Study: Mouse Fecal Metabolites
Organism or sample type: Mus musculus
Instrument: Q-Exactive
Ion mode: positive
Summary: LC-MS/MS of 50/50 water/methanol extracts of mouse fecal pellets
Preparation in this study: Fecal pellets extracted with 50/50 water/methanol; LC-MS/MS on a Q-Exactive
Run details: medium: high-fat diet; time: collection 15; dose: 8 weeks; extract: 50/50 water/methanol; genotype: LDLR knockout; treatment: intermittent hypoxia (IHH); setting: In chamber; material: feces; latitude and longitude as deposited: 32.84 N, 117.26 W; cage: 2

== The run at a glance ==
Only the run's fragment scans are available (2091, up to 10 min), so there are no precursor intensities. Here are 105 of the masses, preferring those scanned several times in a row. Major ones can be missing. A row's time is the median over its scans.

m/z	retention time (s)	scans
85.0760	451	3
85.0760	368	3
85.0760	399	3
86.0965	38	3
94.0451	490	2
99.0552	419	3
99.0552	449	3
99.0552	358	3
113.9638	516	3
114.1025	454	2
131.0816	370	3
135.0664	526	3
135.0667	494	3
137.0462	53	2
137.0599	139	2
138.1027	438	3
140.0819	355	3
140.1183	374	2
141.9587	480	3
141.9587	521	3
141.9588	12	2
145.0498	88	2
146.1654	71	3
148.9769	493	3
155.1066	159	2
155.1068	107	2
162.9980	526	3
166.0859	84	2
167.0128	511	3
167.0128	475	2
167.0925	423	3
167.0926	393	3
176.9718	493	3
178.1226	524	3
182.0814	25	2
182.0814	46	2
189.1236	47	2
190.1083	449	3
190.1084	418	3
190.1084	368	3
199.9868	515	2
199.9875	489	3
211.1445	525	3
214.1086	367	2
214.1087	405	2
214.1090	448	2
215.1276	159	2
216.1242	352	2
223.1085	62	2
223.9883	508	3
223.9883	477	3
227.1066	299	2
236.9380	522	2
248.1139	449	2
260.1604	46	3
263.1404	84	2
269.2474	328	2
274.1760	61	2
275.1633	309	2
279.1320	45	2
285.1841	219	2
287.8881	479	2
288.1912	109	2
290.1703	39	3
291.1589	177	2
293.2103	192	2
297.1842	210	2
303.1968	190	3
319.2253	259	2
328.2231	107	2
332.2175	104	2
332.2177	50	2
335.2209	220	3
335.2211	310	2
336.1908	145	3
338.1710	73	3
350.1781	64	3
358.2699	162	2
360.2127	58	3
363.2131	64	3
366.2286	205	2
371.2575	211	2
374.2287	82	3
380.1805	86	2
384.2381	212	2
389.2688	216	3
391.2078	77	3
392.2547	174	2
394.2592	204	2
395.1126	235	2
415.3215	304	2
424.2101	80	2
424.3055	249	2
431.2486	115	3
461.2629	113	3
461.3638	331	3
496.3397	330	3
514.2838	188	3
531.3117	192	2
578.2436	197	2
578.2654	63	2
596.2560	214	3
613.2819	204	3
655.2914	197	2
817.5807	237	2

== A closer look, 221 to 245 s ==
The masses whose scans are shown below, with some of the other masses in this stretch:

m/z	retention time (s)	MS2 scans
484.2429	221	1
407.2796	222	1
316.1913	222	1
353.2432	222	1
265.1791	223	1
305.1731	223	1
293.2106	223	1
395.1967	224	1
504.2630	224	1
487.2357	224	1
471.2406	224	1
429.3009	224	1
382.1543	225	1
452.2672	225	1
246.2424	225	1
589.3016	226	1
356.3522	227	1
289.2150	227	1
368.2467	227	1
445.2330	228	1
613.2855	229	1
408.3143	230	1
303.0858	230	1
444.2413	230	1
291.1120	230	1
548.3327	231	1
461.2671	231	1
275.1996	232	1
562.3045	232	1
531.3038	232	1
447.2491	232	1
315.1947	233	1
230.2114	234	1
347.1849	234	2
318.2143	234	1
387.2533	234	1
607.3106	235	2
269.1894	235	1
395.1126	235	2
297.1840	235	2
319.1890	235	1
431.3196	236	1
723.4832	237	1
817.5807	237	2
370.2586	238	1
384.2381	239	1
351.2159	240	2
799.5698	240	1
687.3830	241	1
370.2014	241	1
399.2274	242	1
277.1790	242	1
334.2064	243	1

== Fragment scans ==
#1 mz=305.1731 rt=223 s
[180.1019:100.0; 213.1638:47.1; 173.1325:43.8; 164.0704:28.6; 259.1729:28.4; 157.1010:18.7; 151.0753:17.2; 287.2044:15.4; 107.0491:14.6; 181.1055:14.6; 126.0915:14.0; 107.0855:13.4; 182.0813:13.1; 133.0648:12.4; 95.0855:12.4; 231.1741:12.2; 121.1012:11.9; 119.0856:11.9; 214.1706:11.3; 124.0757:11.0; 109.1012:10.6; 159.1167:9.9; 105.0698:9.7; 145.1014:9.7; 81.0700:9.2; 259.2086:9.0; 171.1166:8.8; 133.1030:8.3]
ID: Best ion formula, uncertain: C13H25N2O6+. This spectrum alone may not be enough to confirm it.
Peak formulas, by exact mass: 180.1019 C10H14NO2+; 164.0704 C9H10NO2+; 159.1167 C12H15+; 157.1010 C12H13+; 151.0753 C9H11O2+; 145.1014 C11H13+; 133.0648 C9H9O+; 126.0915 C7H12NO+; 124.0757 C7H10NO+; 121.1012 C9H13+; 119.0856 C9H11+; 109.1012 C8H13+; 107.0855 C8H11+; 107.0491 C7H7O+; 105.0698 C8H9+; 95.0855 C7H11+; 81.0700 C6H9+

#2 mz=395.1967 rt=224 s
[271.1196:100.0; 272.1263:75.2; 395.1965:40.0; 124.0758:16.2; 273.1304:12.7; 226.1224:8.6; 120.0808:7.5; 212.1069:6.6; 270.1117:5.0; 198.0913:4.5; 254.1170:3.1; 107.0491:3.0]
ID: Best ion formula, uncertain: C23H27N2O4+.
Peak formulas, by exact mass: 395.1965 C23H27N2O4+ (precursor); 272.1263 C16H18NO3+; 270.1117 C16H16NO3+; 226.1224 C15H16NO+; 212.1069 C14H14NO+; 198.0913 C13H12NO+; 124.0758 C7H10NO+; 120.0808 C8H10N+

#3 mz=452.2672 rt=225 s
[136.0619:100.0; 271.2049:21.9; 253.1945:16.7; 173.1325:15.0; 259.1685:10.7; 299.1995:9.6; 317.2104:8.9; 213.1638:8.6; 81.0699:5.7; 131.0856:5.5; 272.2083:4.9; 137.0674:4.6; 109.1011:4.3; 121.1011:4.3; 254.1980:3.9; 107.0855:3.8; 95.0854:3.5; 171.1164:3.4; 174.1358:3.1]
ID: Small ions: 173.1325 C13H17+, 131.0856 C10H11+, 81.0699 C6H9+.

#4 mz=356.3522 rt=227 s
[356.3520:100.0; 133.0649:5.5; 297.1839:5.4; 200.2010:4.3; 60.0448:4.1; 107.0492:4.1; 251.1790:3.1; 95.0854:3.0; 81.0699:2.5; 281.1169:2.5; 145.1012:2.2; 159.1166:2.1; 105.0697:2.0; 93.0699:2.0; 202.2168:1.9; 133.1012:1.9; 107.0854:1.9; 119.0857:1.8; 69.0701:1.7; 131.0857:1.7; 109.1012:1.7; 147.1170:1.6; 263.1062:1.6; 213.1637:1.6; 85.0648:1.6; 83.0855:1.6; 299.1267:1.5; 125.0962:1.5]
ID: Best ion formula, uncertain: C22H46NO2+.
Peak formulas, by exact mass: 356.3520 C22H46NO2+ (precursor); 202.2168 C12H28NO+; 200.2010 C12H26NO+; 147.1170 C11H15+; 133.1012 C10H13+; 125.0962 C8H13O+; 119.0857 C9H11+; 109.1012 C8H13+; 107.0854 C8H11+; 105.0697 C8H9+; 95.0854 C7H11+; 93.0699 C7H9+; 85.0648 C5H9O+; 83.0855 C6H11+; 81.0699 C6H9+; 69.0701 C5H9+; 60.0448 C2H6NO+

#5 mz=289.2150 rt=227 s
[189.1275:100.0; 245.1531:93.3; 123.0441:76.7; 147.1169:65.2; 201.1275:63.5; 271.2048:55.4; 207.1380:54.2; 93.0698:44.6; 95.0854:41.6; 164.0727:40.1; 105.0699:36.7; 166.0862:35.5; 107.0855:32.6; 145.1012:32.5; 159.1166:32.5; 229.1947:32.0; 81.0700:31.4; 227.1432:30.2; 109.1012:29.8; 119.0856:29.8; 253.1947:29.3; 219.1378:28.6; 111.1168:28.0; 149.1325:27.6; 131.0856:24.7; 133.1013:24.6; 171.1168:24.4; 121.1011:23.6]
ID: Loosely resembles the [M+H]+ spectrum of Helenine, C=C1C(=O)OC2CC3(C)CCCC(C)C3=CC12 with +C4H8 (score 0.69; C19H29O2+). Formula candidates: C19H29O2+, score 0.86. If C19H29O2+: peaks explained: 271.2048 C19H27O+, 253.1947 C19H25+, 245.1531 C16H21O2+, 229.1947 C17H25+, 227.1432 C16H19O+, 219.1378 C14H19O2+, 207.1380 C13H19O2+, 201.1275 C14H17O+, 189.1275 C13H17O+, 171.1168 C13H15+, 159.1166 C12H15+, 149.1325 C11H17+, 147.1169 C11H15+, 145.1012 C11H13+, 133.1013 C10H13+, 131.0856 C10H11+, 123.0441 C7H7O2+, 121.1011 C9H13+, 119.0856 C9H11+, 111.1168 C8H15+, 109.1012 C8H13+, 107.0855 C8H11+, 105.0699 C8H9+, 95.0854 C7H11+, 93.0698 C7H9+, 81.0700 C6H9+. Neutral losses: H2O to 271.2048, 2 H2O to 253.1947, C2H4O2 to 229.1947.

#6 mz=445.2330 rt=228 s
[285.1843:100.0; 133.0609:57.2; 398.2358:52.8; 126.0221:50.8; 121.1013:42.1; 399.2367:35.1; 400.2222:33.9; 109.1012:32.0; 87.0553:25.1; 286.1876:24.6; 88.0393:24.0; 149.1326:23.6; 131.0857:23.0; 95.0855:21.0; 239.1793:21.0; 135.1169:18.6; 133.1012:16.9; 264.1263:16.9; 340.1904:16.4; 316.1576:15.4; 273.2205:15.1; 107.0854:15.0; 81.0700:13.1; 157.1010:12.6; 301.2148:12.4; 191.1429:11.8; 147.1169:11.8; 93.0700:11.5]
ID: Ion C24H33N2O6+, likely [M+H]+ of C24H32N2O6; structure open.
Peak formulas, by exact mass: 340.1904 C21H26NO3+; 301.2148 C20H29O2+; 285.1843 C19H25O2+; 273.2205 C19H29O+; 239.1793 C18H23+; 191.1429 C13H19O+; 157.1010 C12H13+; 149.1326 C11H17+; 147.1169 C11H15+; 135.1169 C10H15+; 133.1012 C10H13+; 133.0609 C4H9N2O3+; 131.0857 C10H11+; 121.1013 C9H13+; 109.1012 C8H13+; 107.0854 C8H11+; 95.0855 C7H11+; 93.0700 C7H9+; 88.0393 C3H6NO2+; 87.0553 C3H7N2O+; 81.0700 C6H9+

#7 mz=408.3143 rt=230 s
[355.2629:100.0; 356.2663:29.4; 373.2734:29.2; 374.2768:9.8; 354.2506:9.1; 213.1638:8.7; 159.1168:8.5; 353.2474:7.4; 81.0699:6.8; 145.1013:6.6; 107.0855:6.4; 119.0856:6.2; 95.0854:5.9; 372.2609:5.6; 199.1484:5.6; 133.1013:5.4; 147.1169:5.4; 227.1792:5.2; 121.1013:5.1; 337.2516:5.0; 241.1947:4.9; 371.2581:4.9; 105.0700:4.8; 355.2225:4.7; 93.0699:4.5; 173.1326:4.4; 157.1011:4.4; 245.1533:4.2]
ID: Tentatively 7alpha-hydroxy-3-oxo-5beta-cholan-24-oate, CC(CCC(=O)O)C1CCC2C3C(O)CC4CC(=O)CCC4(C)C3CCC12C or a related isomer (C24H38O4, [M+NH4]+).
Peak formulas, by exact mass: 373.2734 C24H37O3+ (loss of H2O + NH3); 355.2629 C24H35O2+ (loss of 2 H2O + NH3); 337.2516 C24H33O+; 213.1638 C16H21+; 199.1484 C15H19+; 173.1326 C13H17+; 159.1168 C12H15+; 157.1011 C12H13+; 147.1169 C11H15+; 145.1013 C11H13+; 133.1013 C10H13+; 121.1013 C9H13+; 119.0856 C9H11+; 107.0855 C8H11+; 105.0700 C8H9+; 95.0854 C7H11+; 93.0699 C7H9+; 81.0699 C6H9+

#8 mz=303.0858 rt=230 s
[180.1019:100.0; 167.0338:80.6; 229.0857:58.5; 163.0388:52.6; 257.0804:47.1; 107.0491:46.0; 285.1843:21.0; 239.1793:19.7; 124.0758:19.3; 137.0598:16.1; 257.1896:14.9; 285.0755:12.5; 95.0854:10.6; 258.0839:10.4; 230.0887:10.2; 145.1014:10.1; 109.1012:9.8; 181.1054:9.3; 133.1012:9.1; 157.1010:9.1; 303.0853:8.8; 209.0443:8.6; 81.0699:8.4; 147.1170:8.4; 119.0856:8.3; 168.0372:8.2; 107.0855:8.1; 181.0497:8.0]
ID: Ion formula C16H15O6+; adduct and structure open.
Peak formulas, by exact mass: 303.0853 C16H15O6+ (precursor); 285.0755 C16H13O5+ (loss of H2O); 257.0804 C15H13O4+ (loss of CH2O2); 229.0857 C14H13O3+ (loss of C2H2O3); 209.0443 C10H9O5+ (loss of C6H6O); 181.0497 C9H9O4+; 167.0338 C8H7O4+; 163.0388 C9H7O3+; 157.1010 C12H13+; 137.0598 C8H9O2+; 119.0856 C9H11+; 107.0855 C8H11+; 107.0491 C7H7O+; 81.0699 C6H9+

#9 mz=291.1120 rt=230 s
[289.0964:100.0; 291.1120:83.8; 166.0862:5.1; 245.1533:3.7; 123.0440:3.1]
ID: Formula candidates: C18H15N2O2+, score 0.84. Top candidate: [M+H]+ of C18H14N2O2.

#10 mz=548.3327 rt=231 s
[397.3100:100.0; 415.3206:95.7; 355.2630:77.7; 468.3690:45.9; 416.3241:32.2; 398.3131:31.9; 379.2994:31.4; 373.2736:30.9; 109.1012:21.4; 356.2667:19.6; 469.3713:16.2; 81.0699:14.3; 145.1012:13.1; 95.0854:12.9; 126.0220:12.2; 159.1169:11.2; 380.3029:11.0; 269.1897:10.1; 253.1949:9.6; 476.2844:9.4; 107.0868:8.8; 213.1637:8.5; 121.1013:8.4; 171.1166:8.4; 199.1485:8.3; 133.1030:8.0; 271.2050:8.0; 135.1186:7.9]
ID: Formula candidates: C29H46N3O7+, score 0.11. Neutral losses: HPO3 to 468.3690. Small ions: 159.1169 C12H15+, 145.1012 C11H13+, 121.1013 C9H13+, 109.1012 C8H13+, 107.0868 C8H11+, 95.0854 C7H11+, 81.0699 C6H9+.

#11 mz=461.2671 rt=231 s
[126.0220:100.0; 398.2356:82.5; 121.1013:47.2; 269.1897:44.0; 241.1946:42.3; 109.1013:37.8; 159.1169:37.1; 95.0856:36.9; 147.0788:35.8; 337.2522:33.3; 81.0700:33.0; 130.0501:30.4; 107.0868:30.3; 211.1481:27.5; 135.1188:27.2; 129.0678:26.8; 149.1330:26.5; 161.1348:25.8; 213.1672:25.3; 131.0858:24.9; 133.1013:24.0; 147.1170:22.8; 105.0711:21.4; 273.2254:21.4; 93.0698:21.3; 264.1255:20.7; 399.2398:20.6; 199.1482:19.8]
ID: Best ion formula, uncertain: C22H41N2O6S+. This ion alone may not settle the call.
Peak formulas, by exact mass: 398.2356 C21H36NO4S+ (loss of CH5NO2); 337.2522 C16H37N2O3S+; 273.2254 C16H33OS+; 269.1897 C19H25O+; 264.1255 C11H22NO4S+; 241.1946 C18H25+; 213.1672 C13H25S+; 211.1481 C16H19+; 199.1482 C15H19+; 161.1348 C9H21S+; 159.1169 C12H15+; 149.1330 C11H17+; 147.1170 C11H15+; 133.1013 C10H13+; 131.0858 C10H11+; 130.0501 C5H8NO3+; 126.0220 C2H8NO3S+; 121.1013 C9H13+; 109.1013 C8H13+; 107.0868 C8H11+; 105.0711 C8H9+; 95.0856 C7H11+; 93.0698 C7H9+; 81.0700 C6H9+

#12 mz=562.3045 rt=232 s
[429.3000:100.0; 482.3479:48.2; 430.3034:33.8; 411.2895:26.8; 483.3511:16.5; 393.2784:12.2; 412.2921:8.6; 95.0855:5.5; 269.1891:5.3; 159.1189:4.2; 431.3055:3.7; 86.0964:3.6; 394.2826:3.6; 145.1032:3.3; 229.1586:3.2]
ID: Best ion formula, uncertain: C27H48NO9S+.
Peak formulas, by exact mass: 482.3479 C27H48NO6+ (loss of SO3); 429.3000 C24H45O4S+; 269.1891 C19H25O+; 95.0855 C7H11+

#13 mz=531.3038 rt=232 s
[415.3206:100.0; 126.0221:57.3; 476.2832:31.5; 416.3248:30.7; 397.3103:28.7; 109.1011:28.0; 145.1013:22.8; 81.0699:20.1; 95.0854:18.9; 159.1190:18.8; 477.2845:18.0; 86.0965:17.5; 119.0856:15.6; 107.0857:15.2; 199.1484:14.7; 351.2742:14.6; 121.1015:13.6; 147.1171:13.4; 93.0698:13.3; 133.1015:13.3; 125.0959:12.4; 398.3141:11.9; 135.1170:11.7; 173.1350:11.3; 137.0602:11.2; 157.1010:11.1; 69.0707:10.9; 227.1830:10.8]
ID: Small ions: 157.1010 C12H13+, 147.1171 C11H15+, 145.1013 C11H13+, 135.1170 C10H15+, 133.1015 C10H13+, 121.1015 C9H13+, 119.0856 C9H11+, 109.1011 C8H13+, 107.0857 C8H11+, 95.0854 C7H11+, 93.0698 C7H9+, 86.0965 C5H12N+, 81.0699 C6H9+, 69.0707 C5H9+.

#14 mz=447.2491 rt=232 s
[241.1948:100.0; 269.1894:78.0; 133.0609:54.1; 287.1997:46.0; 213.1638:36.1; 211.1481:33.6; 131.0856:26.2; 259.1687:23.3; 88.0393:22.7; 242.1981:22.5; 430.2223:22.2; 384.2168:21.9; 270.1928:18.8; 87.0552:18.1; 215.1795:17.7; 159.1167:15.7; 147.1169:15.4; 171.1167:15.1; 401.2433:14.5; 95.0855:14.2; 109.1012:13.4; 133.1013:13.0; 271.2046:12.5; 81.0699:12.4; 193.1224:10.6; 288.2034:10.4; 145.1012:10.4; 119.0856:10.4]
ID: Likely cholic acid, CC(CCC(=O)O)C1CCC2C3C(O)CC4CC(O)CCC4(C)C3CC(O)C12C or a close isomer (C24H40O5, [M+K]+). This scan alone may not settle the call.
Possible structures for C24H40O5 [M+K]+ (probability): 0.12 cholic acid, CC(CCC(=O)O)C1CCC2C3C(O)CC4CC(O)CCC4(C)C3CC(O)C12C; 0.88 something else
Peak formulas, by exact mass: 401.2433 C23H38KO3+ (loss of CH2O2); 287.1997 C19H27O2+; 271.2046 C19H27O+; 269.1894 C14H30KO2+; 259.1687 C17H23O2+; 241.1948 C18H25+; 215.1795 C16H23+; 213.1638 C16H21+; 211.1481 C16H19+; 193.1224 C12H17O2+; 171.1167 C13H15+; 159.1167 C12H15+; 147.1169 C11H15+; 145.1012 C11H13+; 133.1013 C10H13+; 131.0856 C10H11+; 119.0856 C9H11+; 109.1012 C8H13+; 95.0855 C7H11+; 81.0699 C6H9+

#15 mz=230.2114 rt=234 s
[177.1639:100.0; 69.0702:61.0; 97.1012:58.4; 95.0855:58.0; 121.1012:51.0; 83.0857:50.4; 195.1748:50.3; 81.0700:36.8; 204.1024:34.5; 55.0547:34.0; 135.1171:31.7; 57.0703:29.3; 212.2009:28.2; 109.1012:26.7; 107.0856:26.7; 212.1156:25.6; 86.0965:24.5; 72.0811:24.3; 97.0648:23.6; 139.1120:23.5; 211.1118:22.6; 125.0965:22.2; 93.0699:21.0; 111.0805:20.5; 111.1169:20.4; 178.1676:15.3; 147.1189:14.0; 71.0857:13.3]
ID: Ion C13H28NO2+, likely [M+H]+ of C13H27NO2; structure open.
Possible structures for C13H27NO2 [M+H]+ (probability): 0.07 NC(=O)CCCCCCCCCCCCO (in silico); 0.05 13-amino-tridecanoic acid, NCCCCCCCCCCCCC(=O)O; 0.05 12-aminotridecanoic acid, CC(N)CCCCCCCCCCC(=O)O; 0.83 something else
Peak formulas, by exact mass: 212.2009 C13H26NO+ (loss of H2O); 195.1748 C13H23O+ (loss of H2O + NH3); 177.1639 C13H21+ (loss of 2 H2O + NH3); 135.1171 C10H15+; 125.0965 C8H13O+; 121.1012 C9H13+; 111.1169 C8H15+; 111.0805 C7H11O+; 109.1012 C8H13+; 107.0856 C8H11+; 97.1012 C7H13+; 97.0648 C6H9O+; 95.0855 C7H11+; 93.0699 C7H9+; 86.0965 C5H12N+; 83.0857 C6H11+; 81.0700 C6H9+; 72.0811 C4H10N+; 71.0857 C5H11+; 69.0702 C5H9+; 57.0703 C4H9+; 55.0547 C4H7+

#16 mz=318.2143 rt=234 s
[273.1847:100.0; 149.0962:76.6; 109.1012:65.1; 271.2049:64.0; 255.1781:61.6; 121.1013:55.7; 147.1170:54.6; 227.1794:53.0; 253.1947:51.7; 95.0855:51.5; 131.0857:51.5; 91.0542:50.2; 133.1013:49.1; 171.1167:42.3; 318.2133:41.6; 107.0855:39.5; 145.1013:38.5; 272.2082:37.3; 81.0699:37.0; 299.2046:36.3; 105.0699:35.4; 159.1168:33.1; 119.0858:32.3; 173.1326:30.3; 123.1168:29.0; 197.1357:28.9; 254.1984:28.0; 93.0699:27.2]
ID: Ion formula C20H29O3+; adduct and structure open. What was isolated is the M+1 isotope of that ion.

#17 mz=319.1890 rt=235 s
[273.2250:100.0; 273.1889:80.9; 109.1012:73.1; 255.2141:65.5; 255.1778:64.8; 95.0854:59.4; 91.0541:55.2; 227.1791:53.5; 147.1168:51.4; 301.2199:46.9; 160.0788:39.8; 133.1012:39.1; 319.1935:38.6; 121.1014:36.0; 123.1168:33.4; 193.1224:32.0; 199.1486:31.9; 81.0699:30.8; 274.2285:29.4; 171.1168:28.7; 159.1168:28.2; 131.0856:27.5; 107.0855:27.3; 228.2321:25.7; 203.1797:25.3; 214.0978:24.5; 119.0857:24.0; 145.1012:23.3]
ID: Ion formula C19H27O4+; adduct and structure open.
Peak formulas, by exact mass: 319.1935 C19H27O4+ (precursor); 227.1791 C17H23+ (loss of C2H4O4); 203.1797 C15H23+; 199.1486 C15H19+; 193.1224 C12H17O2+; 171.1168 C13H15+; 159.1168 C12H15+; 147.1168 C11H15+; 145.1012 C11H13+; 133.1012 C10H13+; 131.0856 C10H11+; 123.1168 C9H15+; 121.1014 C9H13+; 119.0857 C9H11+; 109.1012 C8H13+; 107.0855 C8H11+; 95.0854 C7H11+; 91.0541 C7H7+; 81.0699 C6H9+

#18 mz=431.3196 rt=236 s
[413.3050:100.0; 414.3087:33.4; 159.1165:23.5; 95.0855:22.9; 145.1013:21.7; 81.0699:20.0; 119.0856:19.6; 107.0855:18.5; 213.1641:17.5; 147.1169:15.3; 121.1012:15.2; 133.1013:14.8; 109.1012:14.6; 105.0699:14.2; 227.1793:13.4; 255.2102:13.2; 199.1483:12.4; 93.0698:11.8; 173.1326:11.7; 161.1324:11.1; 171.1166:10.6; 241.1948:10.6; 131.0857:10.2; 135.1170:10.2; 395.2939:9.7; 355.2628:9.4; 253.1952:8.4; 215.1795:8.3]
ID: Small ions: 173.1326 C13H17+, 171.1166 C13H15+, 161.1324 C12H17+, 159.1165 C12H15+, 147.1169 C11H15+, 145.1013 C11H13+, 135.1170 C10H15+, 133.1013 C10H13+, 131.0857 C10H11+, 121.1012 C9H13+, 119.0856 C9H11+, 109.1012 C8H13+, 107.0855 C8H11+, 105.0699 C8H9+, 95.0855 C7H11+, 93.0698 C7H9+, 81.0699 C6H9+.

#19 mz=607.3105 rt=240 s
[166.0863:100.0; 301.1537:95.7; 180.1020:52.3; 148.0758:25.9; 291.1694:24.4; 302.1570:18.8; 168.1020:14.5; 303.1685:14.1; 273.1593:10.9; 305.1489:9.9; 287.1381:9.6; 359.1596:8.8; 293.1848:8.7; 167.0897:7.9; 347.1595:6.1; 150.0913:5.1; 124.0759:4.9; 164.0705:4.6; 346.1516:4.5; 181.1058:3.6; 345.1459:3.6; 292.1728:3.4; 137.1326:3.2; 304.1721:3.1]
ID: Ion C33H43N4O7+, likely [M+H]+ of C33H42N4O7; structure open.
Peak formulas, by exact mass: 359.1596 C19H23N2O5+; 347.1595 C18H23N2O5+; 305.1489 C16H21N2O4+; 301.1537 C17H21N2O3+; 293.1848 C16H25N2O3+; 291.1694 C16H23N2O3+; 287.1381 C16H19N2O3+; 273.1593 C16H21N2O2+; 180.1020 C10H14NO2+; 168.1020 C9H14NO2+; 166.0863 C9H12NO2+; 164.0705 C9H10NO2+; 150.0913 C9H12NO+; 148.0758 C9H10NO+; 124.0759 C7H10NO+

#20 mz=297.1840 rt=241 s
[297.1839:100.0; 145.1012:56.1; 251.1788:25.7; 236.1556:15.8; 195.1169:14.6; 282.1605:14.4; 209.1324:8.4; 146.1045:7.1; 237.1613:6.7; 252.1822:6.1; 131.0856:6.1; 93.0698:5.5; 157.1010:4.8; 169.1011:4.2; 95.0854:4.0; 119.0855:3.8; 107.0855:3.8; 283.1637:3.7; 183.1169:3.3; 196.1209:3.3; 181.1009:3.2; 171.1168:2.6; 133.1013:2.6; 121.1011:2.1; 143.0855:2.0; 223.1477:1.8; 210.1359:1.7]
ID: Ion formula C20H25O2+; adduct and structure open.
Peak formulas, by exact mass: 297.1839 C20H25O2+ (precursor); 251.1788 C19H23+ (loss of CH2O2); 209.1324 C16H17+ (loss of C4H8O2); 195.1169 C15H15+; 183.1169 C14H15+; 181.1009 C14H13+; 171.1168 C13H15+; 169.1011 C13H13+; 157.1010 C12H13+; 145.1012 C11H13+; 133.1013 C10H13+; 131.0856 C10H11+; 119.0855 C9H11+; 107.0855 C8H11+; 95.0854 C7H11+; 93.0698 C7H9+

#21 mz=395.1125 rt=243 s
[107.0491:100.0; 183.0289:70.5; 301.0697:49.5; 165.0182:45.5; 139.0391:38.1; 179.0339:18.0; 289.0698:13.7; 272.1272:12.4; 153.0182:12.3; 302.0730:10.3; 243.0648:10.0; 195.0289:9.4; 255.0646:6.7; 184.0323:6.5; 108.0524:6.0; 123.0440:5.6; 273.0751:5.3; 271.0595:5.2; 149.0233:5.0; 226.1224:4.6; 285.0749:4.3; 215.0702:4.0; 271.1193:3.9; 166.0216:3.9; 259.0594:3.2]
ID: Ion C22H19O7+, likely [M+H]+ of C22H18O7; structure open. Likely class: Diarylheptanoids.
Possible structures for C22H18O7 [M+H]+ (probability): 0.11 O=C1c2c(O)cc(O)c(Cc3ccccc3O)c2OC(c2ccc(O)cc2)C1O (in silico); 0.04 Gericudranin E, O=C1c2c(cc(O)c(Cc3ccc(O)cc3)c2O)OC(c2ccc(O)cc2)C1O; 0.03 O=C1c2c(cc(O)c(Cc3ccccc3O)c2O)OC(c2ccc(O)cc2)C1O (in silico); 0.82 something else
Peak formulas, by exact mass: 301.0697 C16H13O6+ (loss of C6H6O); 289.0698 C15H13O6+; 285.0749 C16H13O5+; 273.0751 C15H13O5+; 271.0595 C15H11O5+; 255.0646 C15H11O4+; 243.0648 C14H11O4+; 215.0702 C13H11O3+; 195.0289 C9H7O5+; 183.0289 C8H7O5+; 179.0339 C9H7O4+; 165.0182 C8H5O4+; 153.0182 C7H5O4+; 149.0233 C8H5O3+; 139.0391 C7H7O3+; 123.0440 C7H7O2+; 107.0491 C7H7O+

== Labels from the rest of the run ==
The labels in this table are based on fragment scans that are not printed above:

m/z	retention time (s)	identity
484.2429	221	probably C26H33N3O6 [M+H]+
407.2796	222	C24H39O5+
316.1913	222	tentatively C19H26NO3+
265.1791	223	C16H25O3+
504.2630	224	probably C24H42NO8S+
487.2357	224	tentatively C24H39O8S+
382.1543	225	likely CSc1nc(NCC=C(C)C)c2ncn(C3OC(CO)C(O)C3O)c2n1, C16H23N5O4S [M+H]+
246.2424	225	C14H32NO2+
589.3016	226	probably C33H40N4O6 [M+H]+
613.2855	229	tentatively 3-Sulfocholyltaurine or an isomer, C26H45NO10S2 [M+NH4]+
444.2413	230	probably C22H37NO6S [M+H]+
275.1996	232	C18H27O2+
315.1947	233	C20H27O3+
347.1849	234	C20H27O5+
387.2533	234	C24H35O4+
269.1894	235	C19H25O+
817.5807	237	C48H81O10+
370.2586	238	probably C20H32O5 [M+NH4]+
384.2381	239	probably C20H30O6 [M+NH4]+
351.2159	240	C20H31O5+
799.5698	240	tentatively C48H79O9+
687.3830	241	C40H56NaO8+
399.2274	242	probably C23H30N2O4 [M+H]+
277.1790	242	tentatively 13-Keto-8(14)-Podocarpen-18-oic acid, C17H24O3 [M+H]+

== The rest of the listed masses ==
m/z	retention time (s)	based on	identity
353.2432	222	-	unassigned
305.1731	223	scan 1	tentatively C13H25N2O6+
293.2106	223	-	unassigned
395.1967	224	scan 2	tentatively C23H27N2O4+
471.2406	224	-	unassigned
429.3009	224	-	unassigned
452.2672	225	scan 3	unassigned
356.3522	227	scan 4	tentatively C22H46NO2+
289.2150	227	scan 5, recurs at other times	unassigned (perhaps background, or a peak's tail)
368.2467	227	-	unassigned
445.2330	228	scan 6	probably C24H32N2O6 [M+H]+
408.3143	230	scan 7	tentatively 7alpha-hydroxy-3-oxo-5beta-cholan-24-oate or an isomer, C24H38O4 [M+NH4]+
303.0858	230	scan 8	C16H15O6+
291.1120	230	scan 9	unassigned
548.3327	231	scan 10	unassigned
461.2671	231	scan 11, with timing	probably [M+NH4]+ of the molecule that gives 444.2413 (C22H37NO6S)
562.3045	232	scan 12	tentatively C27H48NO9S+
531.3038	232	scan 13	unassigned
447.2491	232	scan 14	likely cholic acid or an isomer, C24H40O5 [M+K]+
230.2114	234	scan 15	probably C13H27NO2 [M+H]+
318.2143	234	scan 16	perhaps an isotope peak of C20H29O3+
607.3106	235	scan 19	probably C33H42N4O7 [M+H]+
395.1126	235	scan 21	probably C22H18O7 [M+H]+
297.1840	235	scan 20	C20H25O2+
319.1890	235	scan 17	C19H27O4+
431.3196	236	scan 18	unassigned
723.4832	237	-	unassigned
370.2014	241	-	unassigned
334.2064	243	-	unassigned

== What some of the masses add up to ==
- At 230 s, 2 masses probably come from one molecule, C22H37NO6S: 444.2413 [M+H]+ and 461.2671 [M+NH4]+.